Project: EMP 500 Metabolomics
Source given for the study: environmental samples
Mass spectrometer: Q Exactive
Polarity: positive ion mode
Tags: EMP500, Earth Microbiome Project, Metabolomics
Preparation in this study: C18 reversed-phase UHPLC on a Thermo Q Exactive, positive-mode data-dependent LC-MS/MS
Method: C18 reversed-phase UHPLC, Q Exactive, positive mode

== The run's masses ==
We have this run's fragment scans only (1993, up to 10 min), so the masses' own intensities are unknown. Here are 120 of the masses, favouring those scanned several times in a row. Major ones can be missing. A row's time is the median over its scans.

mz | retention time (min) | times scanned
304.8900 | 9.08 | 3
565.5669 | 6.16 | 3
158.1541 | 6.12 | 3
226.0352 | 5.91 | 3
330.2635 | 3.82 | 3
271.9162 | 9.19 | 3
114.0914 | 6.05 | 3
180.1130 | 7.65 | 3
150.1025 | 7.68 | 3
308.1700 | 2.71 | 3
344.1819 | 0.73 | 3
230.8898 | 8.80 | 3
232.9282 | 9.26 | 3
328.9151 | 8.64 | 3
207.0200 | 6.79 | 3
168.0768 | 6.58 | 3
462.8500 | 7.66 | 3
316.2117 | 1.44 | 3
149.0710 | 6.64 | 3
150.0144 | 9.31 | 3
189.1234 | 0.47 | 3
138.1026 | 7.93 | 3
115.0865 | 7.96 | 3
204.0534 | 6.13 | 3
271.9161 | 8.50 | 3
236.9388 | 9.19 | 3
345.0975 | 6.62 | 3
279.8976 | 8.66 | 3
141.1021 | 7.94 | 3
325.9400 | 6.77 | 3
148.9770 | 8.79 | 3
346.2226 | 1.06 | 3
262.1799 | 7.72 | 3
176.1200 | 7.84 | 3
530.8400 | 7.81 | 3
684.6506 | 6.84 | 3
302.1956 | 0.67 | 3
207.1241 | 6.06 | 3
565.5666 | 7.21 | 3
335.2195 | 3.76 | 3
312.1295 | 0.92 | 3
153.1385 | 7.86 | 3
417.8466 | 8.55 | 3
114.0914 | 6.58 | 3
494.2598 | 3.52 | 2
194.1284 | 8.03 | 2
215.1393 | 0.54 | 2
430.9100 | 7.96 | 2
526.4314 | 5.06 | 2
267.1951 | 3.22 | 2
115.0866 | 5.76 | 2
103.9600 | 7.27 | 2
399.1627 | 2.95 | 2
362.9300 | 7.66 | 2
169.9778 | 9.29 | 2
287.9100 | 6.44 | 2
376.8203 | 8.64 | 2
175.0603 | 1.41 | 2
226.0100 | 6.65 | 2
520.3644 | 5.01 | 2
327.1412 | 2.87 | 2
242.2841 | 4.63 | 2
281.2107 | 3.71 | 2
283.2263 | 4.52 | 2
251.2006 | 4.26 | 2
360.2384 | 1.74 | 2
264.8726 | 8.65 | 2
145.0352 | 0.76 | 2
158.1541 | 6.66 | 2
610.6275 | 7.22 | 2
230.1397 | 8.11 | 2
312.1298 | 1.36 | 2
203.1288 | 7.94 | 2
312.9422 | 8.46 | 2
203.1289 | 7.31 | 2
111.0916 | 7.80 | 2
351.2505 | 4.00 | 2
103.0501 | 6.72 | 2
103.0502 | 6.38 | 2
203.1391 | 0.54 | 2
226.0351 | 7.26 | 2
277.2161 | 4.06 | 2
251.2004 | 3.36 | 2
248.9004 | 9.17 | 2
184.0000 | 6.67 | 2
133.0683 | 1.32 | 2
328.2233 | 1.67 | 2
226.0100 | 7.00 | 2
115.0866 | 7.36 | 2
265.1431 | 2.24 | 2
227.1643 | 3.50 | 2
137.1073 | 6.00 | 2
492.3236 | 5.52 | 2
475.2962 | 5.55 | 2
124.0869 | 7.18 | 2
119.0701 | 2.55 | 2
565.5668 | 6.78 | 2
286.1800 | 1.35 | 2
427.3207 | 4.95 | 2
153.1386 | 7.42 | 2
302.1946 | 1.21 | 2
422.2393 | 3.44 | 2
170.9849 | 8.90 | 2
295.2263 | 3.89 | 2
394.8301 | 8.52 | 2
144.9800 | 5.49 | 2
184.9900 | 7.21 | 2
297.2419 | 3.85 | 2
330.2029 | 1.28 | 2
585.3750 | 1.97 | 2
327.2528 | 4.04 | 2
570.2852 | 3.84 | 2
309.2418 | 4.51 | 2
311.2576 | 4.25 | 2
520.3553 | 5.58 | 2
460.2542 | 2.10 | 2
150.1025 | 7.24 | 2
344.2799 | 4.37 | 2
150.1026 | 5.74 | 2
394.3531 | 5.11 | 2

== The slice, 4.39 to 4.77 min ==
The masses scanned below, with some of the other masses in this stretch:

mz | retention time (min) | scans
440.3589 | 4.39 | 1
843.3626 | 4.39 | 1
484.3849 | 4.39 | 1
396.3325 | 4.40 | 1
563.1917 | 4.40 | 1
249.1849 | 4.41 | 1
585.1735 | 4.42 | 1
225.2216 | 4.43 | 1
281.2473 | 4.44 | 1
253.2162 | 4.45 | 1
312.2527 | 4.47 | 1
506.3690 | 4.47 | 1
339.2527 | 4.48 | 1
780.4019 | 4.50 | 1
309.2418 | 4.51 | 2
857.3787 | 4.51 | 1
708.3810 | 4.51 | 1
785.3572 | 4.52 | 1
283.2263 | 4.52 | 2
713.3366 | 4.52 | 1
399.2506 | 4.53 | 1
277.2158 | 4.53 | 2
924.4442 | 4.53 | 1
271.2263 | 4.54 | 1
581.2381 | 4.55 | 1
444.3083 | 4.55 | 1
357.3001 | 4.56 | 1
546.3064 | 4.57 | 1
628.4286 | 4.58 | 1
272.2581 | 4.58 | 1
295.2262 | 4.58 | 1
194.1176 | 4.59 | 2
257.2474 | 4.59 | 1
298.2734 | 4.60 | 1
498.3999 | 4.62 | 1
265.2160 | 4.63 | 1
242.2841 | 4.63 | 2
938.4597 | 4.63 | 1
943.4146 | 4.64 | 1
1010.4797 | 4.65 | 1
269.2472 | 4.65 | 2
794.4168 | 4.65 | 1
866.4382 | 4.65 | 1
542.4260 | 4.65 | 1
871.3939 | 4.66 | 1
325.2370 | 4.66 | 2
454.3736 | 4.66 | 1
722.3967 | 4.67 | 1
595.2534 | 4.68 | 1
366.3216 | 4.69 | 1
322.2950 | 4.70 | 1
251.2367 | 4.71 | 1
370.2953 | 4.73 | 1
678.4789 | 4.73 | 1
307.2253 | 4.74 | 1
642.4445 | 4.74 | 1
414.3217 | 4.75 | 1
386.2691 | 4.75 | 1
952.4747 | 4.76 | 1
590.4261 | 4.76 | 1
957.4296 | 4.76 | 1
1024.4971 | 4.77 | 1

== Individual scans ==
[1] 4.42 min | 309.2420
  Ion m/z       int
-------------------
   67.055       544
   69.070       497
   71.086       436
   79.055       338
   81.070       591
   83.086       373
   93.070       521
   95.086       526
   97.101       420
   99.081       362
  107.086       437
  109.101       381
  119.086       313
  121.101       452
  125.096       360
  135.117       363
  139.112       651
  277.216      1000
Ion formula C19H33O3+; adduct and structure open. Confidence 1.00.
Annotated peaks:
  m/z 277.216 C18H29O2+ loss of CH4O
  m/z 139.112 C9H15O+
  m/z 135.117 C10H15+
  m/z 125.096 C8H13O+
  m/z 121.101 C9H13+
  m/z 119.086 C9H11+
  m/z 109.101 C8H13+
  m/z 107.086 C8H11+
  m/z 99.081 C6H11O+
  m/z 97.101 C7H13+
  m/z 95.086 C7H11+
  m/z 93.070 C7H9+
  m/z 83.086 C6H11+
  m/z 81.070 C6H9+
  m/z 79.055 C6H7+
  m/z 71.086 C5H11+
  m/z 69.070 C5H9+
  m/z 67.055 C5H7+

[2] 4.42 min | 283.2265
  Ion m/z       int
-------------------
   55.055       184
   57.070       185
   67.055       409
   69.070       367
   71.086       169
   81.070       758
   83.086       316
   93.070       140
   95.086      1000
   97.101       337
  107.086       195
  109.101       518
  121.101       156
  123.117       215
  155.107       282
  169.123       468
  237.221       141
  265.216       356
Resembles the [M+H-H2O]+ spectrum of FA 16:1 (m/z 237.2213); the precursor differs by +CH2O2. 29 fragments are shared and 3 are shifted. That gives C17H31O3+. The scaffold is a hypothesis.
Annotated peaks:
  m/z 265.216 C17H29O2+ loss of H2O
  m/z 237.221 C16H29O+ loss of CH2O2
  m/z 169.123 C10H17O2+
  m/z 155.107 C9H15O2+
  m/z 123.117 C9H15+
  m/z 121.101 C9H13+
  m/z 109.101 C8H13+
  m/z 107.086 C8H11+
  m/z 97.101 C7H13+
  m/z 95.086 C7H11+
  m/z 93.070 C7H9+
  m/z 83.086 C6H11+
  m/z 81.070 C6H9+
  m/z 71.086 C5H11+
  m/z 69.070 C5H9+
  m/z 67.055 C5H7+
  m/z 57.070 C4H9+
  m/z 55.055 C4H7+

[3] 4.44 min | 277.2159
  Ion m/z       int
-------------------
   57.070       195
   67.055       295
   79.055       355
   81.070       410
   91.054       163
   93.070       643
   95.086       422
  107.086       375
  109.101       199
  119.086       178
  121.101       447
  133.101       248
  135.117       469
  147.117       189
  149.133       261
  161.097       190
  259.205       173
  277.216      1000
Ion formula C18H29O2+; adduct and structure open. Confidence 1.00. Likely class: Fatty Acyls.
Annotated peaks:
  m/z 277.216 precursor
  m/z 259.205 C18H27O+ loss of H2O
  m/z 161.097 C11H13O+
  m/z 149.133 C11H17+
  m/z 147.117 C11H15+
  m/z 135.117 C10H15+
  m/z 133.101 C10H13+
  m/z 121.101 C9H13+
  m/z 119.086 C9H11+
  m/z 109.101 C8H13+
  m/z 107.086 C8H11+
  m/z 95.086 C7H11+
  m/z 93.070 C7H9+
  m/z 91.054 C7H7+
  m/z 81.070 C6H9+
  m/z 79.055 C6H7+
  m/z 67.055 C5H7+
  m/z 57.070 C4H9+

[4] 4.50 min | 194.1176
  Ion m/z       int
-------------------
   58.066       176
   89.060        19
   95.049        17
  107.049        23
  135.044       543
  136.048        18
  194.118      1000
Likely formula C11H16NO2 ([M]+, ion C11H16NO2+). Confidence 0.88.
Chance of each structure for C11H16NO2 [M]+:
  (4-carboxyphenyl)methyl-trimethylazanium, C[N+](C)(C)Cc1ccc(C(=O)O)cc1 57%
  (3-carboxyphenyl)methyl-trimethylazanium, C[N+](C)(C)Cc1cccc(C(=O)O)c1 6%
  something else 37%
Annotated peaks:
  m/z 194.118 precursor
  m/z 135.044 C8H7O2+ loss of C3H9N
  m/z 107.049 C7H7O+ loss of C4H9NO
  m/z 58.066 C3H8N+

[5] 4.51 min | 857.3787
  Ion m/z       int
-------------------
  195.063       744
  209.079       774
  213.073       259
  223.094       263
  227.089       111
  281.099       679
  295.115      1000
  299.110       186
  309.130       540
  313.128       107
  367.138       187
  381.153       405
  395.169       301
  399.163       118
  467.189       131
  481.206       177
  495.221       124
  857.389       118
Formula: undetermined. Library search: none.

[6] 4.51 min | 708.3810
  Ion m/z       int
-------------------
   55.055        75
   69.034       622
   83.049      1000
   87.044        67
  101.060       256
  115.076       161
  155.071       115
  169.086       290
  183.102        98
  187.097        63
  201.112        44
Likely formula C33H54O15 ([M+NH4]+, ion C33H58NO15+). Confidence 0.98. Likely class: Carboxylic acids and derivatives.
Annotated peaks:
  m/z 201.112 C10H17O4+
  m/z 187.097 C9H15O4+
  m/z 183.102 C10H15O3+
  m/z 169.086 C9H13O3+
  m/z 155.071 C8H11O3+
  m/z 115.076 C6H11O2+
  m/z 101.060 C5H9O2+
  m/z 87.044 C4H7O2+
  m/z 83.049 C5H7O+
  m/z 69.034 C4H5O+
  m/z 55.055 C4H7+

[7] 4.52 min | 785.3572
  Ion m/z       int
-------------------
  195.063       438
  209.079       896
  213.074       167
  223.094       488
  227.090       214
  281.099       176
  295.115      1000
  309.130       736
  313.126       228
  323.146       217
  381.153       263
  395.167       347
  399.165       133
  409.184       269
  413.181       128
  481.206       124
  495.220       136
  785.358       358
Likely formula C36H58O17 ([M+Na]+, ion C36H58NaO17+). This ion alone may not settle the call. Confidence 0.87.
Annotated peaks:
  m/z 785.358 precursor
  m/z 395.167 C18H28NaO8+
  m/z 323.146 C15H24NaO6+
  m/z 313.126 C13H22NaO7+
  m/z 309.130 C14H22NaO6+
  m/z 295.115 C13H20NaO6+
  m/z 281.099 C12H18NaO6+
  m/z 227.090 C9H16NaO5+
  m/z 223.094 C10H16NaO4+
  m/z 213.074 C8H14NaO5+
  m/z 209.079 C9H14NaO4+
  m/z 195.063 C8H12NaO4+

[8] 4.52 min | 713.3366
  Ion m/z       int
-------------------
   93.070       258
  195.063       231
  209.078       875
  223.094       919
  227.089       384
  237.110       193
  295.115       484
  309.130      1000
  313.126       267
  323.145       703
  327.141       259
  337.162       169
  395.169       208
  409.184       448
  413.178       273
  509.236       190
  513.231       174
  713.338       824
Appears at about the same time as scan 6, and the two masses fit one molecule, C33H54O15, as [M+NH4]+ there and [M+Na]+ here. That would make the ion C33H54NaO15+.
Annotated peaks:
  m/z 713.338 precursor
  m/z 413.178 C18H30NaO9+
  m/z 337.162 C16H26NaO6+
  m/z 327.141 C14H24NaO7+
  m/z 323.145 C15H24NaO6+
  m/z 313.126 C13H22NaO7+
  m/z 309.130 C14H22NaO6+
  m/z 295.115 C13H20NaO6+
  m/z 237.110 C11H18NaO4+
  m/z 227.089 C9H16NaO5+
  m/z 223.094 C10H16NaO4+
  m/z 209.078 C9H14NaO4+
  m/z 195.063 C8H12NaO4+
  m/z 93.070 C7H9+

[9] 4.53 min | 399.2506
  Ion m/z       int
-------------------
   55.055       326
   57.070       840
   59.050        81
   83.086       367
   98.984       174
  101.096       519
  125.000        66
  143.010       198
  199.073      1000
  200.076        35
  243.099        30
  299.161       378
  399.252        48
C18H39O7P, seen as [M+H]+; assigned to Tri(butoxyethyl)phosphate, CCCCOCCOP(=O)(OCCOCCCC)OCCOCCCC. Confidence 0.97. Likely class: Organic phosphoric acids and derivatives.
Chance of each structure for C18H39O7P [M+H]+:
  Tri(butoxyethyl)phosphate, CCCCOCCOP(=O)(OCCOCCCC)OCCOCCCC 97%
  something else 3%
Annotated peaks:
  m/z 399.252 precursor
  m/z 299.161 C12H28O6P+ from *OP(=O)(OCCOCCCC)OCCOCCCC
  m/z 199.073 C6H16O5P+
  m/z 143.010 C2H8O5P+
  m/z 125.000 C2H6O4P+
  m/z 101.096 C6H13O+ from *CCOCCCC
  m/z 98.984 H4O4P+
  m/z 83.086 C6H11+
  m/z 59.050 C3H7O+
  m/z 57.070 C4H9+ from *CCCC
  m/z 55.055 C4H7+

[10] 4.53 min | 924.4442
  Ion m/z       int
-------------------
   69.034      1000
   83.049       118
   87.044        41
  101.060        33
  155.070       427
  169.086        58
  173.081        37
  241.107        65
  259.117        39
Small ions: 83.049 C5H7O+, 69.034 C4H5O+. Formula: undetermined. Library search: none.

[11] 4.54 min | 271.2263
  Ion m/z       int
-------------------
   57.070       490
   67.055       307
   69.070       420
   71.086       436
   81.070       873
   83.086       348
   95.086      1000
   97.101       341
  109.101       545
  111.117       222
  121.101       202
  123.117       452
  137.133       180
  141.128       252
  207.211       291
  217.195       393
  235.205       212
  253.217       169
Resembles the [M+H]+ spectrum of 8-hydroxy-8-(3-octyloxiran-2-yl)octanoic acid (CCCCCCCCC1OC1C(O)CCCCCCC(=O)O, m/z 315.2530); the precursor differs by -C2H4O. 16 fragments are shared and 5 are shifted. That gives C16H30O3 ([M+H]+). The formula is firmer than the structure.
Annotated peaks:
  m/z 235.205 C16H27O+ loss of 2 H2O
  m/z 217.195 C16H25+ loss of 3 H2O
  m/z 141.128 C9H17O+
  m/z 137.133 C10H17+
  m/z 123.117 C9H15+
  m/z 121.101 C9H13+
  m/z 111.117 C8H15+
  m/z 109.101 C8H13+
  m/z 97.101 C7H13+
  m/z 95.086 C7H11+
  m/z 83.086 C6H11+
  m/z 81.070 C6H9+
  m/z 71.086 C5H11+
  m/z 69.070 C5H9+
  m/z 67.055 C5H7+
  m/z 57.070 C4H9+

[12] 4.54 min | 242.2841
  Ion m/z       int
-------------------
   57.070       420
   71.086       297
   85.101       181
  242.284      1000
Ion formula C16H36N+; adduct and structure open. Confidence 1.00. Likely class: Organonitrogen compounds.
Annotated peaks:
  m/z 242.284 precursor
  m/z 85.101 C6H13+
  m/z 71.086 C5H11+
  m/z 57.070 C4H9+

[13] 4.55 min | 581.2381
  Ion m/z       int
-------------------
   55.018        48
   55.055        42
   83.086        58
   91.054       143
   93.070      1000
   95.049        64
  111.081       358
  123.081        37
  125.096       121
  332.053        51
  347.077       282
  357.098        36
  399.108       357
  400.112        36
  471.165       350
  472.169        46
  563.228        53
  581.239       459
Best ion formula, uncertain: C32H37O10+. Confidence 0.66.
Annotated peaks:
  m/z 581.239 precursor
  m/z 563.228 C32H35O9+ loss of H2O
  m/z 471.165 C25H27O9+
  m/z 399.108 C21H19O8+
  m/z 347.077 C17H15O8+
  m/z 125.096 C8H13O+
  m/z 111.081 C7H11O+
  m/z 95.049 C6H7O+
  m/z 93.070 C7H9+
  m/z 91.054 C7H7+
  m/z 83.086 C6H11+
  m/z 55.055 C4H7+
  m/z 55.018 C3H3O+

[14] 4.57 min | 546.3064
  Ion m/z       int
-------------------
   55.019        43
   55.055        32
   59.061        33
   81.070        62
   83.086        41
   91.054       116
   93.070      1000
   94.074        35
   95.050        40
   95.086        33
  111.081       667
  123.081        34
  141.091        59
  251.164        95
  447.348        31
Ranked ion formulas (unconfirmed): C30H44NO8+ 0.68. Assuming C30H44NO8+: peaks explained: 251.164 C15H23O3+, 141.091 C8H13O2+, 111.081 C7H11O+, 95.050 C6H7O+, 93.070 C7H9+, 91.054 C7H7+, 83.086 C6H11+, 81.070 C6H9+, 55.019 C3H3O+. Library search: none.

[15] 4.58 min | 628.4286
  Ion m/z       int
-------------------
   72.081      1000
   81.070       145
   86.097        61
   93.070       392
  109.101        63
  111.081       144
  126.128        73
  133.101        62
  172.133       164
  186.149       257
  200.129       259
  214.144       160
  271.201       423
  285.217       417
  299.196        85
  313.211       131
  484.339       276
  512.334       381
Small ions: 133.101 C10H13+, 126.128 C8H16N+, 111.081 C7H11O+, 109.101 C8H13+, 93.070 C7H9+, 86.097 C5H12N+, 81.070 C6H9+, 72.081 C4H10N+. Formula: undetermined. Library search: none.

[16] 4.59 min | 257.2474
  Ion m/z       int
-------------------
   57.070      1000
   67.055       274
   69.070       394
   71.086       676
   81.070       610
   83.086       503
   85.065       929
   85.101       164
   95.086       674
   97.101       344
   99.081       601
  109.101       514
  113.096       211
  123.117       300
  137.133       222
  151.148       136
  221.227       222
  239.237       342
Likely formula C16H32O2 ([M+H]+, ion C16H33O2+). Confidence 0.86.
Annotated peaks:
  m/z 239.237 C16H31O+ loss of H2O
  m/z 221.227 C16H29+ loss of 2 H2O
  m/z 137.133 C10H17+
  m/z 123.117 C9H15+
  m/z 113.096 C7H13O+
  m/z 109.101 C8H13+
  m/z 99.081 C6H11O+
  m/z 97.101 C7H13+
  m/z 95.086 C7H11+
  m/z 85.101 C6H13+
  m/z 85.065 C5H9O+
  m/z 83.086 C6H11+
  m/z 81.070 C6H9+
  m/z 71.086 C5H11+
  m/z 69.070 C5H9+
  m/z 67.055 C5H7+
  m/z 57.070 C4H9+

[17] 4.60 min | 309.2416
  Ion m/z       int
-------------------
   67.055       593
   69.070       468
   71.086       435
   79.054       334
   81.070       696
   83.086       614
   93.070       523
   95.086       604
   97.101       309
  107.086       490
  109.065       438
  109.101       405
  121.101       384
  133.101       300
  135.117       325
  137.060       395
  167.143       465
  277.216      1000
Ion formula C19H33O3+; adduct and structure open. Confidence 1.00. Likely class: Fatty Acyls.
Annotated peaks:
  m/z 277.216 C18H29O2+ loss of CH4O
  m/z 167.143 C11H19O+
  m/z 137.060 C8H9O2+
  m/z 135.117 C10H15+
  m/z 133.101 C10H13+
  m/z 121.101 C9H13+
  m/z 109.101 C8H13+
  m/z 109.065 C7H9O+
  m/z 107.086 C8H11+
  m/z 97.101 C7H13+
  m/z 95.086 C7H11+
  m/z 93.070 C7H9+
  m/z 83.086 C6H11+
  m/z 81.070 C6H9+
  m/z 79.054 C6H7+
  m/z 71.086 C5H11+
  m/z 69.070 C5H9+
  m/z 67.055 C5H7+

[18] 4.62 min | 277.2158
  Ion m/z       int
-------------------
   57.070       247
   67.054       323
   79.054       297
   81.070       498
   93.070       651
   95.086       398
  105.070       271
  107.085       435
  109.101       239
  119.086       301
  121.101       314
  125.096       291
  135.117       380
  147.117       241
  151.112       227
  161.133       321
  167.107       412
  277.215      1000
Ion formula C18H29O2+; adduct and structure open. Confidence 1.00.
Annotated peaks:
  m/z 277.215 precursor
  m/z 167.107 C10H15O2+
  m/z 161.133 C12H17+
  m/z 151.112 C10H15O+
  m/z 147.117 C11H15+
  m/z 135.117 C10H15+
  m/z 125.096 C8H13O+
  m/z 121.101 C9H13+
  m/z 119.086 C9H11+
  m/z 109.101 C8H13+
  m/z 107.085 C8H11+
  m/z 105.070 C8H9+
  m/z 95.086 C7H11+
  m/z 93.070 C7H9+
  m/z 81.070 C6H9+
  m/z 79.054 C6H7+
  m/z 67.054 C5H7+
  m/z 57.070 C4H9+

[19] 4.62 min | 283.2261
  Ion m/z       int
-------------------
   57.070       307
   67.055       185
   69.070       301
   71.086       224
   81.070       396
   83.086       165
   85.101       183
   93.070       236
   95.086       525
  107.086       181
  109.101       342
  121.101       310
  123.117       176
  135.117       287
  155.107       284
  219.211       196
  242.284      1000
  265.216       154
Ion formula C17H31O3+; adduct and structure open. A better scan would help confirm this. Confidence 0.95.
Annotated peaks:
  m/z 265.216 C17H29O2+ loss of H2O
  m/z 219.211 C16H27+ loss of CH2O2 + H2O
  m/z 155.107 C9H15O2+
  m/z 135.117 C10H15+
  m/z 123.117 C9H15+
  m/z 121.101 C9H13+
  m/z 109.101 C8H13+
  m/z 107.086 C8H11+
  m/z 95.086 C7H11+
  m/z 93.070 C7H9+
  m/z 85.101 C6H13+
  m/z 83.086 C6H11+
  m/z 81.070 C6H9+
  m/z 71.086 C5H11+
  m/z 69.070 C5H9+
  m/z 67.055 C5H7+
  m/z 57.070 C4H9+

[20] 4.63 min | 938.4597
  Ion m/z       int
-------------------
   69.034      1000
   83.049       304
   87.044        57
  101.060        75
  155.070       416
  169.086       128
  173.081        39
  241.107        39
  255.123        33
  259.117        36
Small ions: 87.044 C4H7O2+, 83.049 C5H7O+, 69.034 C4H5O+. Formula: undetermined. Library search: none.

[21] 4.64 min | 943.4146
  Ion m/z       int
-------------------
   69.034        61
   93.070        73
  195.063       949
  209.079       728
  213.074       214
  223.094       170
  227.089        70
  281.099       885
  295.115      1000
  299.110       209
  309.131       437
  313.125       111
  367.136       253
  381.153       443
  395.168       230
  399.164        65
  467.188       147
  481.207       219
Small ions: 93.070 C7H9+, 69.034 C4H5O+. Formula: undetermined. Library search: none.

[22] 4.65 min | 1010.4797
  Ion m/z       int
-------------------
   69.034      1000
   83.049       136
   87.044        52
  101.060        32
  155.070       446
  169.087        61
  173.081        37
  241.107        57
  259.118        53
Best ion formula, uncertain: C46H76NO23+. Confidence 0.51.
Chance of each structure for C46H75NO23 [M+H]+:
  C=C1CC23CCC4C(CCCC4(C)C(=O)OC(=O)C(O)C(O)C(O)CCO)C2(NCC)CCC1(OC1OC(CO)C(O)C(OC2OC(CO)C(O)C(O)C2O)C1OC(=O)C(O)C(O)C(O)CCO)CC3 11%
  something else 89%
Annotated peaks:
  m/z 259.118 C12H19O6+
  m/z 241.107 C12H17O5+
  m/z 169.087 C9H13O3+
  m/z 155.070 C8H11O3+
  m/z 87.044 C4H7O2+
  m/z 83.049 C5H7O+
  m/z 69.034 C4H5O+

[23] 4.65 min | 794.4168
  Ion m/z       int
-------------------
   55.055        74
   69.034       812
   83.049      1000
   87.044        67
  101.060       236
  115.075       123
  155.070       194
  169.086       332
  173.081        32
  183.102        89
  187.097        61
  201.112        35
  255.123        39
Likely formula C37H60O17 ([M+NH4]+, ion C37H64NO17+). Confidence 0.96. Likely class: Carboxylic acids and derivatives.
Annotated peaks:
  m/z 187.097 C9H15O4+
  m/z 183.102 C10H15O3+
  m/z 169.086 C9H13O3+
  m/z 155.070 C8H11O3+
  m/z 115.075 C6H11O2+
  m/z 101.060 C5H9O2+
  m/z 87.044 C4H7O2+
  m/z 83.049 C5H7O+
  m/z 69.034 C4H5O+
  m/z 55.055 C4H7+

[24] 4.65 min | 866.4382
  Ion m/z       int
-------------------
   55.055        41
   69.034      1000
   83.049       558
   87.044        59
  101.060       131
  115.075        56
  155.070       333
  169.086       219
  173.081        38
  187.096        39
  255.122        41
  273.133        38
Small ions: 87.044 C4H7O2+, 83.049 C5H7O+, 69.034 C4H5O+. Formula: undetermined. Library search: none.

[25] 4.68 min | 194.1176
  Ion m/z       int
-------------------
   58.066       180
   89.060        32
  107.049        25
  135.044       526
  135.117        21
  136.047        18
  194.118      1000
Likely formula C11H16NO2 ([M]+, ion C11H16NO2+). Confidence 0.87.
Chance of each structure for C11H16NO2 [M]+:
  (4-carboxyphenyl)methyl-trimethylazanium, C[N+](C)(C)Cc1ccc(C(=O)O)cc1 57%
  (3-carboxyphenyl)methyl-trimethylazanium, C[N+](C)(C)Cc1cccc(C(=O)O)c1 6%
  something else 37%
Annotated peaks:
  m/z 194.118 precursor
  m/z 135.117 C10H15+ loss of CHNO2
  m/z 135.044 C8H7O2+ loss of C3H9N
  m/z 107.049 C7H7O+ loss of C4H9NO
  m/z 58.066 C3H8N+

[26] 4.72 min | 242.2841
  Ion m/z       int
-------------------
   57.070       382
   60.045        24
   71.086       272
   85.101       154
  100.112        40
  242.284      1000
Ion formula C16H36N+; adduct and structure open. Confidence 1.00. Likely class: Organonitrogen compounds.
Annotated peaks:
  m/z 242.284 precursor
  m/z 100.112 C6H14N+
  m/z 85.101 C6H13+
  m/z 71.086 C5H11+
  m/z 57.070 C4H9+

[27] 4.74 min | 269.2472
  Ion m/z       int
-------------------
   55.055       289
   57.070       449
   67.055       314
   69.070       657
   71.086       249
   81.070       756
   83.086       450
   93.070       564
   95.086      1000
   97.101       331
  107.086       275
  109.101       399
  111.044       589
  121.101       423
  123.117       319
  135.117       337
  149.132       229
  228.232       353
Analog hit: FA 14:1 | [M+H]+ | delta +42.0470 | +C3H6. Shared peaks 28, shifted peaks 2. That gives C17H32O2 ([M+H]+). Most simply C3H6 more (longer chain), position undetermined. Treat the relationship as a lead only.
Annotated peaks:
  m/z 135.117 C10H15+
  m/z 123.117 C9H15+
  m/z 121.101 C9H13+
  m/z 109.101 C8H13+
  m/z 107.086 C8H11+
  m/z 97.101 C7H13+
  m/z 95.086 C7H11+
  m/z 93.070 C7H9+
  m/z 83.086 C6H11+
  m/z 81.070 C6H9+
  m/z 71.086 C5H11+
  m/z 69.070 C5H9+
  m/z 67.055 C5H7+
  m/z 57.070 C4H9+
  m/z 55.055 C4H7+

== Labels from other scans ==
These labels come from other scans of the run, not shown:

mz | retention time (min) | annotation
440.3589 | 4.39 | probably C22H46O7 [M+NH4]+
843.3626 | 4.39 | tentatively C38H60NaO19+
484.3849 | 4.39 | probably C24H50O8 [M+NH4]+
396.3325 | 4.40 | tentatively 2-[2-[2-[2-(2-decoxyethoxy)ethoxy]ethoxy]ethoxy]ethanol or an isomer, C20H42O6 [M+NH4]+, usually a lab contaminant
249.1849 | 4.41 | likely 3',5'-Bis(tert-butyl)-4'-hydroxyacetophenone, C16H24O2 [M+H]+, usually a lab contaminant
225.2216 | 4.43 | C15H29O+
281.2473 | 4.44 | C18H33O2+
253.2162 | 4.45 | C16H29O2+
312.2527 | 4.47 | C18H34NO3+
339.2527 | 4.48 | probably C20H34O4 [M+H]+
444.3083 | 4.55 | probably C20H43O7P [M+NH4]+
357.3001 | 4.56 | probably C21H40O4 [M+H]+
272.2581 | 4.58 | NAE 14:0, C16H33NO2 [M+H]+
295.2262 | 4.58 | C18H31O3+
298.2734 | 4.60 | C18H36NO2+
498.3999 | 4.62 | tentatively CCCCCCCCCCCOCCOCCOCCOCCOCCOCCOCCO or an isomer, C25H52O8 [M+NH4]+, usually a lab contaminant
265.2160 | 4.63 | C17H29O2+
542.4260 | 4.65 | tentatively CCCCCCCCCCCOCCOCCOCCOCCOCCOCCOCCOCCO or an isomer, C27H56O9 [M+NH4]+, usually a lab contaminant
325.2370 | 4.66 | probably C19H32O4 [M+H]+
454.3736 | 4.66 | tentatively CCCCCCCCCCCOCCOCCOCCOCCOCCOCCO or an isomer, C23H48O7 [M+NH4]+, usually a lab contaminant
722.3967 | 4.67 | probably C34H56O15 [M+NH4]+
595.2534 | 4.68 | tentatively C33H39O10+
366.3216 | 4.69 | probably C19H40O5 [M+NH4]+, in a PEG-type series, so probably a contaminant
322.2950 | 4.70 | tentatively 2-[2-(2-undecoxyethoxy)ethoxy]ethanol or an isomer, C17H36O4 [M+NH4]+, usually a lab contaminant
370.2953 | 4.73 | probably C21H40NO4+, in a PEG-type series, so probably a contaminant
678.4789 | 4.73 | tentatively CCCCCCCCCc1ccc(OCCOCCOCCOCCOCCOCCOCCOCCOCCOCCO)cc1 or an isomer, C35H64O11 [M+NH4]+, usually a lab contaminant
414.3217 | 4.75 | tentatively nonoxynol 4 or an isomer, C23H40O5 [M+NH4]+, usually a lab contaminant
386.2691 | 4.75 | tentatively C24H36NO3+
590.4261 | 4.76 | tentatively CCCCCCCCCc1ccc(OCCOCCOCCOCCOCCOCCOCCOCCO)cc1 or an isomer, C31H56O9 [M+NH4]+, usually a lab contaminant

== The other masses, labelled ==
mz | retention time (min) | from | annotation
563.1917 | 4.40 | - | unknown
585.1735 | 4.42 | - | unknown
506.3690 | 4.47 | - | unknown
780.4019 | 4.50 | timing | probably [M+NH4]+ of the molecule that gives 785.3572 (C36H58O17)
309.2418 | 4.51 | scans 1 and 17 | C19H33O3+
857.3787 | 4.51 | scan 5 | unknown
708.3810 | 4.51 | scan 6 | probably C33H54O15 [M+NH4]+
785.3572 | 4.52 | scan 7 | probably C36H58O17 [M+Na]+
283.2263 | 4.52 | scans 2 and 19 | C17H31O3+
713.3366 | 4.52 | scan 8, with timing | probably [M+Na]+ of the molecule that gives 708.3810 (C33H54O15)
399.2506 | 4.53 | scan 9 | Tri(butoxyethyl)phosphate, C18H39O7P [M+H]+, usually a lab contaminant
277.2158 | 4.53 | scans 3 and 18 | C18H29O2+
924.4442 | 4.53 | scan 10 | unknown
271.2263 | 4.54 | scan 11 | probably C16H30O3 [M+H]+
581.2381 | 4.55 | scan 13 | tentatively C32H37O10+
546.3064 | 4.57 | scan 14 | unknown
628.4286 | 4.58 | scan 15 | unknown
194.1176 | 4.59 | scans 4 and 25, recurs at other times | probably C11H16NO2 [M]+ (perhaps background, or a peak's tail)
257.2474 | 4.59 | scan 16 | probably C16H32O2 [M+H]+
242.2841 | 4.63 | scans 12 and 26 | C16H36N+
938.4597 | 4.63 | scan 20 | unknown
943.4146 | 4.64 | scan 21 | unknown
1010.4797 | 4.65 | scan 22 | tentatively C46H76NO23+
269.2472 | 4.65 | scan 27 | probably C17H32O2 [M+H]+
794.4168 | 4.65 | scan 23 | probably C37H60O17 [M+NH4]+
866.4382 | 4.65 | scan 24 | unknown
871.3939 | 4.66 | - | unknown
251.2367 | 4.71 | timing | probably [M+H-H2O]+ of the molecule that gives 269.2472 (C17H32O2)
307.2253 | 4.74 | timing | probably [M+H-H2O]+ of the molecule that gives 325.2370 (C19H32O4)
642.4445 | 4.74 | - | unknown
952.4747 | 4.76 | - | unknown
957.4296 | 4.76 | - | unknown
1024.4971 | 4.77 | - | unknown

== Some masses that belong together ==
- At 4.51 min, 2 masses probably come from one molecule, C33H54O15: 708.3810 [M+NH4]+ and 713.3366 [M+Na]+.
- At 4.52 min, 2 masses probably come from one molecule, C36H58O17: 785.3572 [M+Na]+ and 780.4019 [M+NH4]+.
- At 4.65 min, 2 masses probably come from one molecule, C17H32O2: 269.2472 [M+H]+ and 251.2367 [M+H-H2O]+.
- At 4.66 min, 2 masses probably come from one molecule, C19H32O4: 325.2370 [M+H]+ and 307.2253 [M+H-H2O]+.